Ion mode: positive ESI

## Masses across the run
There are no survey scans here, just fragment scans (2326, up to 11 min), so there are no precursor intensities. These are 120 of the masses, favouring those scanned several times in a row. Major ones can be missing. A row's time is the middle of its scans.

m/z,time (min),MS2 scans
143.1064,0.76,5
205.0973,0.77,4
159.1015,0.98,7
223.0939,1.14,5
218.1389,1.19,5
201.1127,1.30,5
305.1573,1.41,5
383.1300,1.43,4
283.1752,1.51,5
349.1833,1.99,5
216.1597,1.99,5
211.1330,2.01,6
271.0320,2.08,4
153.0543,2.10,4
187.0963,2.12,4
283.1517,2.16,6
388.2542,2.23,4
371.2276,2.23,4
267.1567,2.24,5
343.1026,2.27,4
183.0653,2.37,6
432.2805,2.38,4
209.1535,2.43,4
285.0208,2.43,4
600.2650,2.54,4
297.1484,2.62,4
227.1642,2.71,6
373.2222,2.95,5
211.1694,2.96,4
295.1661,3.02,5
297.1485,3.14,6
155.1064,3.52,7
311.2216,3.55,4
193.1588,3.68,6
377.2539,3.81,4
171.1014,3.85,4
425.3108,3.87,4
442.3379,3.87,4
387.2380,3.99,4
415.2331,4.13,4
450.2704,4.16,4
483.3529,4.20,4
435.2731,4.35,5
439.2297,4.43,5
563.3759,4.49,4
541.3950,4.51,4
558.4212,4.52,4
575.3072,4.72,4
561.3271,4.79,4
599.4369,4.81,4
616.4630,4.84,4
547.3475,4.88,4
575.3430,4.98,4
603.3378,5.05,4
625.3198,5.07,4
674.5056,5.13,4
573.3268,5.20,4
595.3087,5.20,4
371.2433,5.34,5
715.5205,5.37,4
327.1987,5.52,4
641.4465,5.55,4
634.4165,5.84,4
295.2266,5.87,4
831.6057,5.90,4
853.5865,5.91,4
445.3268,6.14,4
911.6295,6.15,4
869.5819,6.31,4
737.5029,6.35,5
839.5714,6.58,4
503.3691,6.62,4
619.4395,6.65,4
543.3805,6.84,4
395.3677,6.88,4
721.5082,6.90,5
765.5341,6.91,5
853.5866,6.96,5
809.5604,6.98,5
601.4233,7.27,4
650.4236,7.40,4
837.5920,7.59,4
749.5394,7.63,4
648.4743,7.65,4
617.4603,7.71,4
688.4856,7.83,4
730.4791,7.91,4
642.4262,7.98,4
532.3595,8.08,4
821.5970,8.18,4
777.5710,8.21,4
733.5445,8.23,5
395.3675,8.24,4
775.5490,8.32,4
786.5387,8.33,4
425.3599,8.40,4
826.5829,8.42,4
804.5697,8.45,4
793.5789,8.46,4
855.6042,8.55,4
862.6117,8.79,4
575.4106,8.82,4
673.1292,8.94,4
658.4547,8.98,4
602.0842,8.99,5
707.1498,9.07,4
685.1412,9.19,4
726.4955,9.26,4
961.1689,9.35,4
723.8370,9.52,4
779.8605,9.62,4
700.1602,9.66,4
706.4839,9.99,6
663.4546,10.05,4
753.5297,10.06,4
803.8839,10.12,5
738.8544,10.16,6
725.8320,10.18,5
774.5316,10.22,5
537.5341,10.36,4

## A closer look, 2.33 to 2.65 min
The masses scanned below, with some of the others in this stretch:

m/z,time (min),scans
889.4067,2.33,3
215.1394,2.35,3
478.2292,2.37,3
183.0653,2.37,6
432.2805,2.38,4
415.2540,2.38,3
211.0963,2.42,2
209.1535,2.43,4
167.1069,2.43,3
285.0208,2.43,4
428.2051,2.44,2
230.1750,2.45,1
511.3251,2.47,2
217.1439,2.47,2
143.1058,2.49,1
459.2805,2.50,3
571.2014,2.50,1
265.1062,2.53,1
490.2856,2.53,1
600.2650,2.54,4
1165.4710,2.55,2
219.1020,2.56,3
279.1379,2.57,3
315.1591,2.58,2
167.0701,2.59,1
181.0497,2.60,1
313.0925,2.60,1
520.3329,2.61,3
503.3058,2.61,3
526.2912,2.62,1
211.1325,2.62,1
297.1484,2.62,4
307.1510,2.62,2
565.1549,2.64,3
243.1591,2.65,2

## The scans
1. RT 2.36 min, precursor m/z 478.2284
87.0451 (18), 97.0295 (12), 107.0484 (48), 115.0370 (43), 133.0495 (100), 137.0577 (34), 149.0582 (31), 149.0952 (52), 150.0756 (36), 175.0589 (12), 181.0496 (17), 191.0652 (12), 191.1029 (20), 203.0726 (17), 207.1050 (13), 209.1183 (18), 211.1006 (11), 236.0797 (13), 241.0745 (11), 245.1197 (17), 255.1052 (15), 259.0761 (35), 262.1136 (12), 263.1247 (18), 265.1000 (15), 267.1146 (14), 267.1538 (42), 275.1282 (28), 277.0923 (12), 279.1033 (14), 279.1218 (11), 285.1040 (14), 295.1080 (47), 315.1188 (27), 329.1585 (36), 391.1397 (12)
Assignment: Ion formula C21H36NO11+; adduct and structure open. A better scan would help confirm this.

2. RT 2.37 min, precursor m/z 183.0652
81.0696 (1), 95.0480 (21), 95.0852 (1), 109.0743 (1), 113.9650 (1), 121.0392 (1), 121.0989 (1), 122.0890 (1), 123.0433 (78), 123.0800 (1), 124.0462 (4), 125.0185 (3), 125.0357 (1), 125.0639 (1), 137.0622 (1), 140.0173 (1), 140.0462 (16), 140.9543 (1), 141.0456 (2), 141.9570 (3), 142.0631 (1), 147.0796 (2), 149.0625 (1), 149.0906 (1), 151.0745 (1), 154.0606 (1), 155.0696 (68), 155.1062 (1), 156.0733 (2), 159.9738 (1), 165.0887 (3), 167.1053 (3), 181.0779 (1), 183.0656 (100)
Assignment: Neutral formula C9H10O4 ([M+H]+); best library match Syringaldehyde, SMILES COc1cc(C=O)cc(OC)c1O. Belongs to Phenols.
Peak formulas, by exact mass:
- m/z 95.0480 C6H7O+ loss of C3H4O3
- m/z 123.0433 C7H7O2+ loss of C2H4O2
- m/z 140.0462 C7H8O3+•
- m/z 155.0696 C8H11O3+ loss of CO
- m/z 183.0656 C9H11O4+ (precursor)

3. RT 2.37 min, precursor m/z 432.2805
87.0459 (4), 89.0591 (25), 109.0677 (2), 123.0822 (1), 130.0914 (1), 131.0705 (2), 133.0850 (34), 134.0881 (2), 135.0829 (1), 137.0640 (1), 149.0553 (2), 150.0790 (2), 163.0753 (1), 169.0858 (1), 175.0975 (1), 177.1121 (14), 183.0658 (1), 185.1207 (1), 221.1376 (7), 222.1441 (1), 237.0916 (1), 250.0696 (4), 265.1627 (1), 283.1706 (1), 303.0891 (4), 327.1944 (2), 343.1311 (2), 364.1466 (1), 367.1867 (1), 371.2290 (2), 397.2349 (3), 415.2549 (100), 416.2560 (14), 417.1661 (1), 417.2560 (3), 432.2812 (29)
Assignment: Ion formula C18H42NO10+; adduct and structure open. This ion alone may not settle the call.

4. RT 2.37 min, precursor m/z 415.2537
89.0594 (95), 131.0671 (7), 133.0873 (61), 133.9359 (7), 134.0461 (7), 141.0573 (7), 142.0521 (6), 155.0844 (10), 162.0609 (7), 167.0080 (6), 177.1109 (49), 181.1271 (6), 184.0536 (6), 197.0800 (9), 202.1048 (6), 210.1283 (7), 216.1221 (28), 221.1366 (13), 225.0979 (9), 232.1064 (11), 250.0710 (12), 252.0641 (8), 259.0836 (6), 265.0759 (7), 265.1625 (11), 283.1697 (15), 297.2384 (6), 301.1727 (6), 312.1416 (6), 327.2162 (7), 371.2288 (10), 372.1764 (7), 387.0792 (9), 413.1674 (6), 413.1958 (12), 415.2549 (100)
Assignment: Likely Nonaethylene glycol, OCCOCCOCCOCCOCCOCCOCCOCCOCCO (C18H38O10, [M+H]+).

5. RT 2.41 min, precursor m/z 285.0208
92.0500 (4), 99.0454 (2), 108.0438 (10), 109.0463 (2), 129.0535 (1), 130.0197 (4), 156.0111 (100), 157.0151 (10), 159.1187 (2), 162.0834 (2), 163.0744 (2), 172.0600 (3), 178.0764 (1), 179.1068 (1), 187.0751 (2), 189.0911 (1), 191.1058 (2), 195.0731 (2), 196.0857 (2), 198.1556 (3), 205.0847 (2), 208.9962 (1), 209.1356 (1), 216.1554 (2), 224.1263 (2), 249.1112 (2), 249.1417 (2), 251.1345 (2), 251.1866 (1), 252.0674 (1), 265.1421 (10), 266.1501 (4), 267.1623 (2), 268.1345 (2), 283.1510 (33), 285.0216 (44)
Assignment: Likely Sulfachloropyridazine, Nc1ccc(S(=O)(=O)Nc2ccc(Cl)nn2)cc1 (C10H9ClN4O2S, [M+H]+). Class: Benzene and substituted derivatives.
Peak formulas, by exact mass:
- m/z 108.0438 C6H6NO+
- m/z 156.0111 C6H6NO2S+ (*S(=O)(=O)c1ccc(N)cc1)
- m/z 285.0216 C10H10ClN4O2S+ (precursor)
Candidates for C10H9ClN4O2S [M+H]+, with the chance of each:
- Sulfachloropyridazine, Nc1ccc(S(=O)(=O)Nc2ccc(Cl)nn2)cc1 (77%)
- Sulfaclozine, Nc1ccc(S(=O)(=O)Nc2cncc(Cl)n2)cc1 (15%)
- not listed (8%)

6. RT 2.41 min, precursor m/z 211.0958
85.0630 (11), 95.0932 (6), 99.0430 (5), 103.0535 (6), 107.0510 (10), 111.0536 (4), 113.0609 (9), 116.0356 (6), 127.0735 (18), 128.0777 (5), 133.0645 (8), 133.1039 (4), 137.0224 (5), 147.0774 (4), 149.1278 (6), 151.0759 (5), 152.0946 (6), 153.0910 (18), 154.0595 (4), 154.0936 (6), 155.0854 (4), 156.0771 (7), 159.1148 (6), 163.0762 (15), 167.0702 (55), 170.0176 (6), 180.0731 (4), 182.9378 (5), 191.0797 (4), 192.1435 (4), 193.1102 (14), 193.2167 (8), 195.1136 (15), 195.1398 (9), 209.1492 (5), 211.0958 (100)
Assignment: Ion formula probably C11H15O4+.

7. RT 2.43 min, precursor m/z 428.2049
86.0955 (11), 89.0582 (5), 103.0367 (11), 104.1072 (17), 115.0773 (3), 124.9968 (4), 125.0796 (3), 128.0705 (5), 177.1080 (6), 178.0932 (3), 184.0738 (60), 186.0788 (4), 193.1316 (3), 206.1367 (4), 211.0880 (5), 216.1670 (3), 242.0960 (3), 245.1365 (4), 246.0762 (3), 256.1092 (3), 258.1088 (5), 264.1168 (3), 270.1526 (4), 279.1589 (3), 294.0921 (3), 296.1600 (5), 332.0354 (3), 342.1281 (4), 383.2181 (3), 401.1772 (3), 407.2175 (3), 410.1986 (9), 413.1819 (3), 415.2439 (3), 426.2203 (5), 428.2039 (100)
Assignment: Ion formula probably C17H35NO9P+.

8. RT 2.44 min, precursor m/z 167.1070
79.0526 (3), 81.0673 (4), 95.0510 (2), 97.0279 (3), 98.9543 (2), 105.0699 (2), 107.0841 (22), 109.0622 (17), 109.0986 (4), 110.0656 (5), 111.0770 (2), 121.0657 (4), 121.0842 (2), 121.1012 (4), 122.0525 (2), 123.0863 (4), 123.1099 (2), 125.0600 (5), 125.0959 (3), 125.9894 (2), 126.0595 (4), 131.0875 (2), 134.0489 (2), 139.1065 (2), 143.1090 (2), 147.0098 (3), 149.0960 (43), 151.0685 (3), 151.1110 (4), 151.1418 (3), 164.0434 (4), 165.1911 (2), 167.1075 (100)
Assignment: Ion C10H15O2+, likely [M+H]+ of C10H14O2; structure open.
Peak formulas, by exact mass:
- m/z 97.0279 C5H5O2+ loss of C5H10
- m/z 105.0699 C8H9+ loss of C2H6O2
- m/z 121.1012 C9H13+ loss of CH2O2
- m/z 125.0600 C7H9O2+ loss of C3H6
- m/z 125.0959 C8H13O+ loss of C2H2O
- m/z 149.0960 C10H13O+ loss of H2O
- m/z 167.1075 C10H15O2+ (precursor)
Candidates for C10H14O2 [M+H]+, with the chance of each:
- Camphorquinone, CC12CCC(C(=O)C1=O)C2(C)C (46%)
- Oxocamphor, CC1(C)C2CCC1(C=O)C(=O)C2 (10%)
- 1-hydroxy-7a-methyl-2,3,6,7-tetrahydro-1H-inden-5-one, CC12CCC(=O)C=C1CCC2O (4%)
- not listed (40%)

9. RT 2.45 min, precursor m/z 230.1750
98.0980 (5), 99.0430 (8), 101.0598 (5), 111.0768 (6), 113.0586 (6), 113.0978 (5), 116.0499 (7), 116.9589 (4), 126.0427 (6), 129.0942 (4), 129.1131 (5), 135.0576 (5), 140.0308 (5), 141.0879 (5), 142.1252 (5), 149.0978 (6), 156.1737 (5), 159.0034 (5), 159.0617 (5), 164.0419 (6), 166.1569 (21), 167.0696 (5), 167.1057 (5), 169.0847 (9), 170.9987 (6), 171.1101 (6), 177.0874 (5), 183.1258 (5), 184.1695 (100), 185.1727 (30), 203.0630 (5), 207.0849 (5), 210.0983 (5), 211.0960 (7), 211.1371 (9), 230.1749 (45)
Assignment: Ion C12H24NO3+, likely [M+H]+ of C12H23NO3; structure open. Class: Carboxylic acids and derivatives.
Peak formulas, by exact mass:
- m/z 99.0430 C5H7O2+
- m/z 101.0598 C5H9O2+
- m/z 113.0586 C6H9O2+
- m/z 156.1737 C10H22N+ loss of C2H2O3
- m/z 167.1057 C10H15O2+
- m/z 184.1695 C11H22NO+ loss of CH2O2
- m/z 230.1749 C12H24NO3+ (precursor)

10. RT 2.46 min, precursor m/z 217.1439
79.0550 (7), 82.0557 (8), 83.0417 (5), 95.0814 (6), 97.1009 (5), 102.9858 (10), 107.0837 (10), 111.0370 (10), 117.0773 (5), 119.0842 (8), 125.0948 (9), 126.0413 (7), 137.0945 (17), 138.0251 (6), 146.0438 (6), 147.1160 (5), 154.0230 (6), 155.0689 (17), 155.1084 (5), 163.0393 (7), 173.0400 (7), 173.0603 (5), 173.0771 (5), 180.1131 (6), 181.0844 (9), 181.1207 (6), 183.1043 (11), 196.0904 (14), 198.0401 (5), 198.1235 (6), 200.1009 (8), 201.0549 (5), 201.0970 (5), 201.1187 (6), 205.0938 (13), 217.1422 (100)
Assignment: Ion formula probably C11H21O4+. A better scan would help confirm this.

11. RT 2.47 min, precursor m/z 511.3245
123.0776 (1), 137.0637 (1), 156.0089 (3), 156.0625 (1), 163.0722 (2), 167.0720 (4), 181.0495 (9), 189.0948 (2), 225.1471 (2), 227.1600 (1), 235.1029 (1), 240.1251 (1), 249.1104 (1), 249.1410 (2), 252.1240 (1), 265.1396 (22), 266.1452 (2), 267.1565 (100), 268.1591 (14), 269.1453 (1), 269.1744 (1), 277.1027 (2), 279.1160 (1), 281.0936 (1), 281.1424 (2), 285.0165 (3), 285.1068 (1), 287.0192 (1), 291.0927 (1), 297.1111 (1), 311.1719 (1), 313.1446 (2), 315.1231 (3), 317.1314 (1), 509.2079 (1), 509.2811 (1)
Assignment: Ion formula C26H48NaO8+; adduct and structure open.
Peak formulas, by exact mass:
- m/z 181.0495 C9H9O4+
- m/z 265.1396 C13H22NaO4+
- m/z 267.1565 C13H24NaO4+

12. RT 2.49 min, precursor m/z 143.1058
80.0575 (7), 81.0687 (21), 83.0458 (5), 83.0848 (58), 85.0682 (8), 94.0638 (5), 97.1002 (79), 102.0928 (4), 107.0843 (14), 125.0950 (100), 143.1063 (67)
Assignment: Ion C8H15O2+, likely [M+H]+ of C8H14O2; structure open. Class: Lactones.
Peak formulas, by exact mass:
- m/z 81.0687 C6H9+ loss of C2H6O2
- m/z 83.0848 C6H11+ loss of C2H4O2
- m/z 97.1002 C7H13+ loss of CH2O2
- m/z 107.0843 C8H11+ loss of 2 H2O
- m/z 125.0950 C8H13O+ loss of H2O
- m/z 143.1063 C8H15O2+ (precursor)
Candidates for C8H14O2 [M+H]+, with the chance of each:
- CCCC1CCCC(=O)O1 (21%)
- gamma-Octanolactone, CCCCC1CCC(=O)O1 (12%)
- not listed (67%)

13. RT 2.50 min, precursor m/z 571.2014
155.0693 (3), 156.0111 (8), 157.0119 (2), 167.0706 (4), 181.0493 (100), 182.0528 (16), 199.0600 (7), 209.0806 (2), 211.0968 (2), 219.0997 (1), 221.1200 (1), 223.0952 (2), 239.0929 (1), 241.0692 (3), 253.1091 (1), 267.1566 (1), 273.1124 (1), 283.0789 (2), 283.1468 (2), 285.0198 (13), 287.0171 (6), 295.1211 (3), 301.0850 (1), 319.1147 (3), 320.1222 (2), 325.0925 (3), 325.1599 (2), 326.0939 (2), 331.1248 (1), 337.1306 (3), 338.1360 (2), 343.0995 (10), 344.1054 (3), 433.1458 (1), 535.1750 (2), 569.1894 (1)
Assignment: Ion C26H35O14+, likely [M+H]+ of C26H34O14; structure open. Class: Tannins.
Peak formulas, by exact mass:
- m/z 167.0706 C9H11O3+
- m/z 181.0493 C9H9O4+
- m/z 199.0600 C9H11O5+

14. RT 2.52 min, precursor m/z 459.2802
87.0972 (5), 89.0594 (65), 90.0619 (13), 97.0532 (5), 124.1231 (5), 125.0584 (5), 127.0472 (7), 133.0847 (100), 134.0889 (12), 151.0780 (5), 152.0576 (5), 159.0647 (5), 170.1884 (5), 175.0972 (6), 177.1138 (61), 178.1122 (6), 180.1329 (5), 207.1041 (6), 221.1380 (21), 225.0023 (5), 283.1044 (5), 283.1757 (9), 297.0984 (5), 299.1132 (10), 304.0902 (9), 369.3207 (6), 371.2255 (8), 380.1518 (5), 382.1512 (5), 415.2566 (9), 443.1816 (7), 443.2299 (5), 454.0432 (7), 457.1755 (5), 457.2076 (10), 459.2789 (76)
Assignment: Likely decaethylene glycol, OCCOCCOCCOCCOCCOCCOCCOCCOCCOCCO (C20H42O11, [M+H]+). Class: Organooxygen compounds.
Peak formulas, by exact mass:
- m/z 89.0594 C4H9O2+ (*CCOCCO)
- m/z 125.0584 C7H9O2+
- m/z 133.0847 C6H13O3+ (*CCOCCOCCO)
- m/z 159.0647 C7H11O4+
- m/z 221.1380 C10H21O5+ (*CCOCCOCCOCCOCCO)
- m/z 371.2255 C16H35O9+ (*OCCOCCOCCOCCOCCOCCOCCOCCO)
- m/z 459.2789 C20H43O11+ (precursor)
Candidates for C20H42O11 [M+H]+, with the chance of each:
- decaethylene glycol, OCCOCCOCCOCCOCCOCCOCCOCCOCCOCCO (80%)
- not listed (20%)

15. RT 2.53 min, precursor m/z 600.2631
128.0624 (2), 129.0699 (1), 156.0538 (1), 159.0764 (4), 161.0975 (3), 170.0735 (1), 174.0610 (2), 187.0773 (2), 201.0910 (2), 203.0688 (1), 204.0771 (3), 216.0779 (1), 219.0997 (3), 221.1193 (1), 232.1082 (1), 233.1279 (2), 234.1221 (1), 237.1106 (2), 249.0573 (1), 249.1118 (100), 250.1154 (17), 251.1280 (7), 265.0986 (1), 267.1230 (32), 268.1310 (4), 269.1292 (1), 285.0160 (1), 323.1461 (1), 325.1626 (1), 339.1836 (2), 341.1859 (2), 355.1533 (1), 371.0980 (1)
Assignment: Level 2: Lyoniresinol 9'-glucoside | C28H38O13 | [M+NH4]+ | OC1C(O)C(CO)OC(OCC2C(CO)Cc3cc(OC)c(O)c(OC)c3C2c2cc(OC)c(O)c(OC)c2)C1O The isomer COc1cc(C2c3cc(OC)c(OC4OC(CO)C(O)C(O)C4O)c(OC)c3CC(CO)C2CO)cc(OC)c1O fits about as well. (Lignans, neolignans and related compounds / Lignan glycosides).
Peak formulas, by exact mass:
- m/z 129.0699 C10H9+
- m/z 237.1106 C13H17O4+
- m/z 249.1118 C14H17O4+
- m/z 251.1280 C14H19O4+
- m/z 267.1230 C14H19O5+

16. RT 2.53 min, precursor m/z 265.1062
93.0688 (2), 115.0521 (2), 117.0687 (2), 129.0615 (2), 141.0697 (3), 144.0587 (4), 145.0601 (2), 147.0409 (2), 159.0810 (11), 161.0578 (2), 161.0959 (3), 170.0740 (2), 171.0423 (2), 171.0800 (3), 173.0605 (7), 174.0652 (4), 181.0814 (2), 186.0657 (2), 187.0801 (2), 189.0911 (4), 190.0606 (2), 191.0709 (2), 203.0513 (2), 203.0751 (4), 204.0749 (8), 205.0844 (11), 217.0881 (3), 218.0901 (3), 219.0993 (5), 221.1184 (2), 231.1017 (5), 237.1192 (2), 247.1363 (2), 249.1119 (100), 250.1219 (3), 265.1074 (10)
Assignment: Ion formula probably C14H17O5+. A better scan would help confirm this.

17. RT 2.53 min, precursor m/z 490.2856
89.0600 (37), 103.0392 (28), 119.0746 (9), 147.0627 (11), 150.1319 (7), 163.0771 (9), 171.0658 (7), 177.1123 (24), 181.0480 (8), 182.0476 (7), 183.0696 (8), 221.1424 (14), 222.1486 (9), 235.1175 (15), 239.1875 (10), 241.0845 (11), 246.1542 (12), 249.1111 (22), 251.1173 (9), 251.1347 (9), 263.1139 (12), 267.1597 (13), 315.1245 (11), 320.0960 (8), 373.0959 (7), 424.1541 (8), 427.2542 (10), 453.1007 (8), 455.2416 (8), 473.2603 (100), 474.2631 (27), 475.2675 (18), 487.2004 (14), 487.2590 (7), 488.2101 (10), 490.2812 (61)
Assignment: Small ions: 103.0392 C4H7O3+, 89.0600 C4H9O2+. Often a marker: 89.0600 (polyethylene glycol unit); isomers are possible.

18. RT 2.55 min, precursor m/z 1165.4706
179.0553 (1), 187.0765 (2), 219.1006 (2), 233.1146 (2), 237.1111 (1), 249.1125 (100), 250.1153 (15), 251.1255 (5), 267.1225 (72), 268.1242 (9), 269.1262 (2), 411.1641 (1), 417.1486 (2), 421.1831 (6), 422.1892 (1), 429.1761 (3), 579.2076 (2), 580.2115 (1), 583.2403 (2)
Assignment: Appears at about the same time as scan 15, and together they fit one molecule, C28H38O13, as [M+NH4]+ there and [2M+H]+ here. The ion is then C56H77O26+.
Peak formulas, by exact mass:
- m/z 249.1125 C14H17O4+
- m/z 267.1225 C14H19O5+
- m/z 421.1831 C22H29O8+

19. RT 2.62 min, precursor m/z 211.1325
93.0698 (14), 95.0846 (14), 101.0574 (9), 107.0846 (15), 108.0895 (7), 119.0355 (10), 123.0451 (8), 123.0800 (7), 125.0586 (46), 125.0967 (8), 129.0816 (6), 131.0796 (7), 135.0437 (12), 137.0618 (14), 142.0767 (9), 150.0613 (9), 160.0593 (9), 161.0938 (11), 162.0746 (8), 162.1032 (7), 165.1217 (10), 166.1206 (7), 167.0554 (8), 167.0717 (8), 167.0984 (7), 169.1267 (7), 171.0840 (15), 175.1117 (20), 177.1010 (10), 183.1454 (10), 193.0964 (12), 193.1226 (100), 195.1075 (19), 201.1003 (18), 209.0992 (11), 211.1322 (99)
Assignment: Ion formula C12H19O3+; adduct and structure open.
Peak formulas, by exact mass:
- m/z 93.0698 C7H9+
- m/z 95.0846 C7H11+
- m/z 107.0846 C8H11+
- m/z 123.0800 C8H11O+ loss of C4H8O2
- m/z 125.0586 C7H9O2+ loss of C5H10O
- m/z 125.0967 C8H13O+ loss of C4H6O2
- m/z 175.1117 C12H15O+ loss of 2 H2O
- m/z 193.1226 C12H17O2+ loss of H2O
- m/z 211.1322 C12H19O3+ (precursor)

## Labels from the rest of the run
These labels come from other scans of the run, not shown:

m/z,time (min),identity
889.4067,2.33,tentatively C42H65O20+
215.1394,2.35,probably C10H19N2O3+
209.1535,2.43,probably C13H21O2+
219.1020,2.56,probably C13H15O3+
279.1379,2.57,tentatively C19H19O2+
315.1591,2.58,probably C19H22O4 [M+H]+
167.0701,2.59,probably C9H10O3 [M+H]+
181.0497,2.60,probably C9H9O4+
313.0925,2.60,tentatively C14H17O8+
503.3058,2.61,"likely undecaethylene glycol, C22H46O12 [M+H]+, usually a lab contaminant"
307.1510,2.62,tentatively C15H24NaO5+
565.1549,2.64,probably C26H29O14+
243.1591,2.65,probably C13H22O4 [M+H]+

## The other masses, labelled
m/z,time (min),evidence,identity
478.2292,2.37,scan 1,probably C21H36NO11+
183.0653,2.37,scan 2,"putatively Syringaldehyde, C9H10O4 [M+H]+"
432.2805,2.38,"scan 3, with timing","probably [M+NH4]+ of the molecule that gives 415.2540 (likely Nonaethylene glycol), usually a lab contaminant"
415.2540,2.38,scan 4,"likely Nonaethylene glycol, C18H38O10 [M+H]+, usually a lab contaminant"
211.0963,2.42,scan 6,tentatively C11H15O4+
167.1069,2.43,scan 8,probably C10H14O2 [M+H]+
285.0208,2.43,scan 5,"likely Sulfachloropyridazine, C10H9ClN4O2S [M+H]+, often an added standard"
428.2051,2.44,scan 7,tentatively C17H35NO9P+
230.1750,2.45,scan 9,probably C12H23NO3 [M+H]+
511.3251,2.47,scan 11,C26H48NaO8+
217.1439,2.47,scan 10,tentatively C11H21O4+
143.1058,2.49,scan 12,probably C8H14O2 [M+H]+
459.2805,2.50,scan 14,"likely decaethylene glycol, C20H42O11 [M+H]+, usually a lab contaminant"
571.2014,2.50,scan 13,probably C26H34O14 [M+H]+
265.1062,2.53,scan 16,tentatively C14H17O5+
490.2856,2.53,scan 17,no label
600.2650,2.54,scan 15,"putatively Lyoniresinol 9'-glucoside or an isomer, C28H38O13 [M+NH4]+"
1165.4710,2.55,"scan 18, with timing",probably [2M+H]+ of the molecule that gives 600.2650 (putatively Lyoniresinol 9'-glucoside or an isomer)
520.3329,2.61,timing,"probably [M+NH4]+ of the molecule that gives 503.3058 (likely undecaethylene glycol), usually a lab contaminant"
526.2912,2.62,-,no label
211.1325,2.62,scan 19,C12H19O3+
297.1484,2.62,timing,probably [M+H-H2O]+ of the molecule that gives 315.1591 (C19H22O4)

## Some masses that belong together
- At 2.38 min, 2 masses probably come from one molecule, likely Nonaethylene glycol (C18H38O10), usually a lab contaminant: 415.2540 [M+H]+ and 432.2805 [M+NH4]+.
- At 2.54 min, 2 masses probably come from one molecule, putatively Lyoniresinol 9'-glucoside or an isomer (C28H38O13): 600.2650 [M+NH4]+ and 1165.4710 [2M+H]+.
- At 2.58 min, 2 masses probably come from one molecule, C19H22O4: 315.1591 [M+H]+ and 297.1484 [M+H-H2O]+.
- At 2.61 min, 2 masses probably come from one molecule, likely undecaethylene glycol (C22H46O12), usually a lab contaminant: 503.3058 [M+H]+ and 520.3329 [M+NH4]+.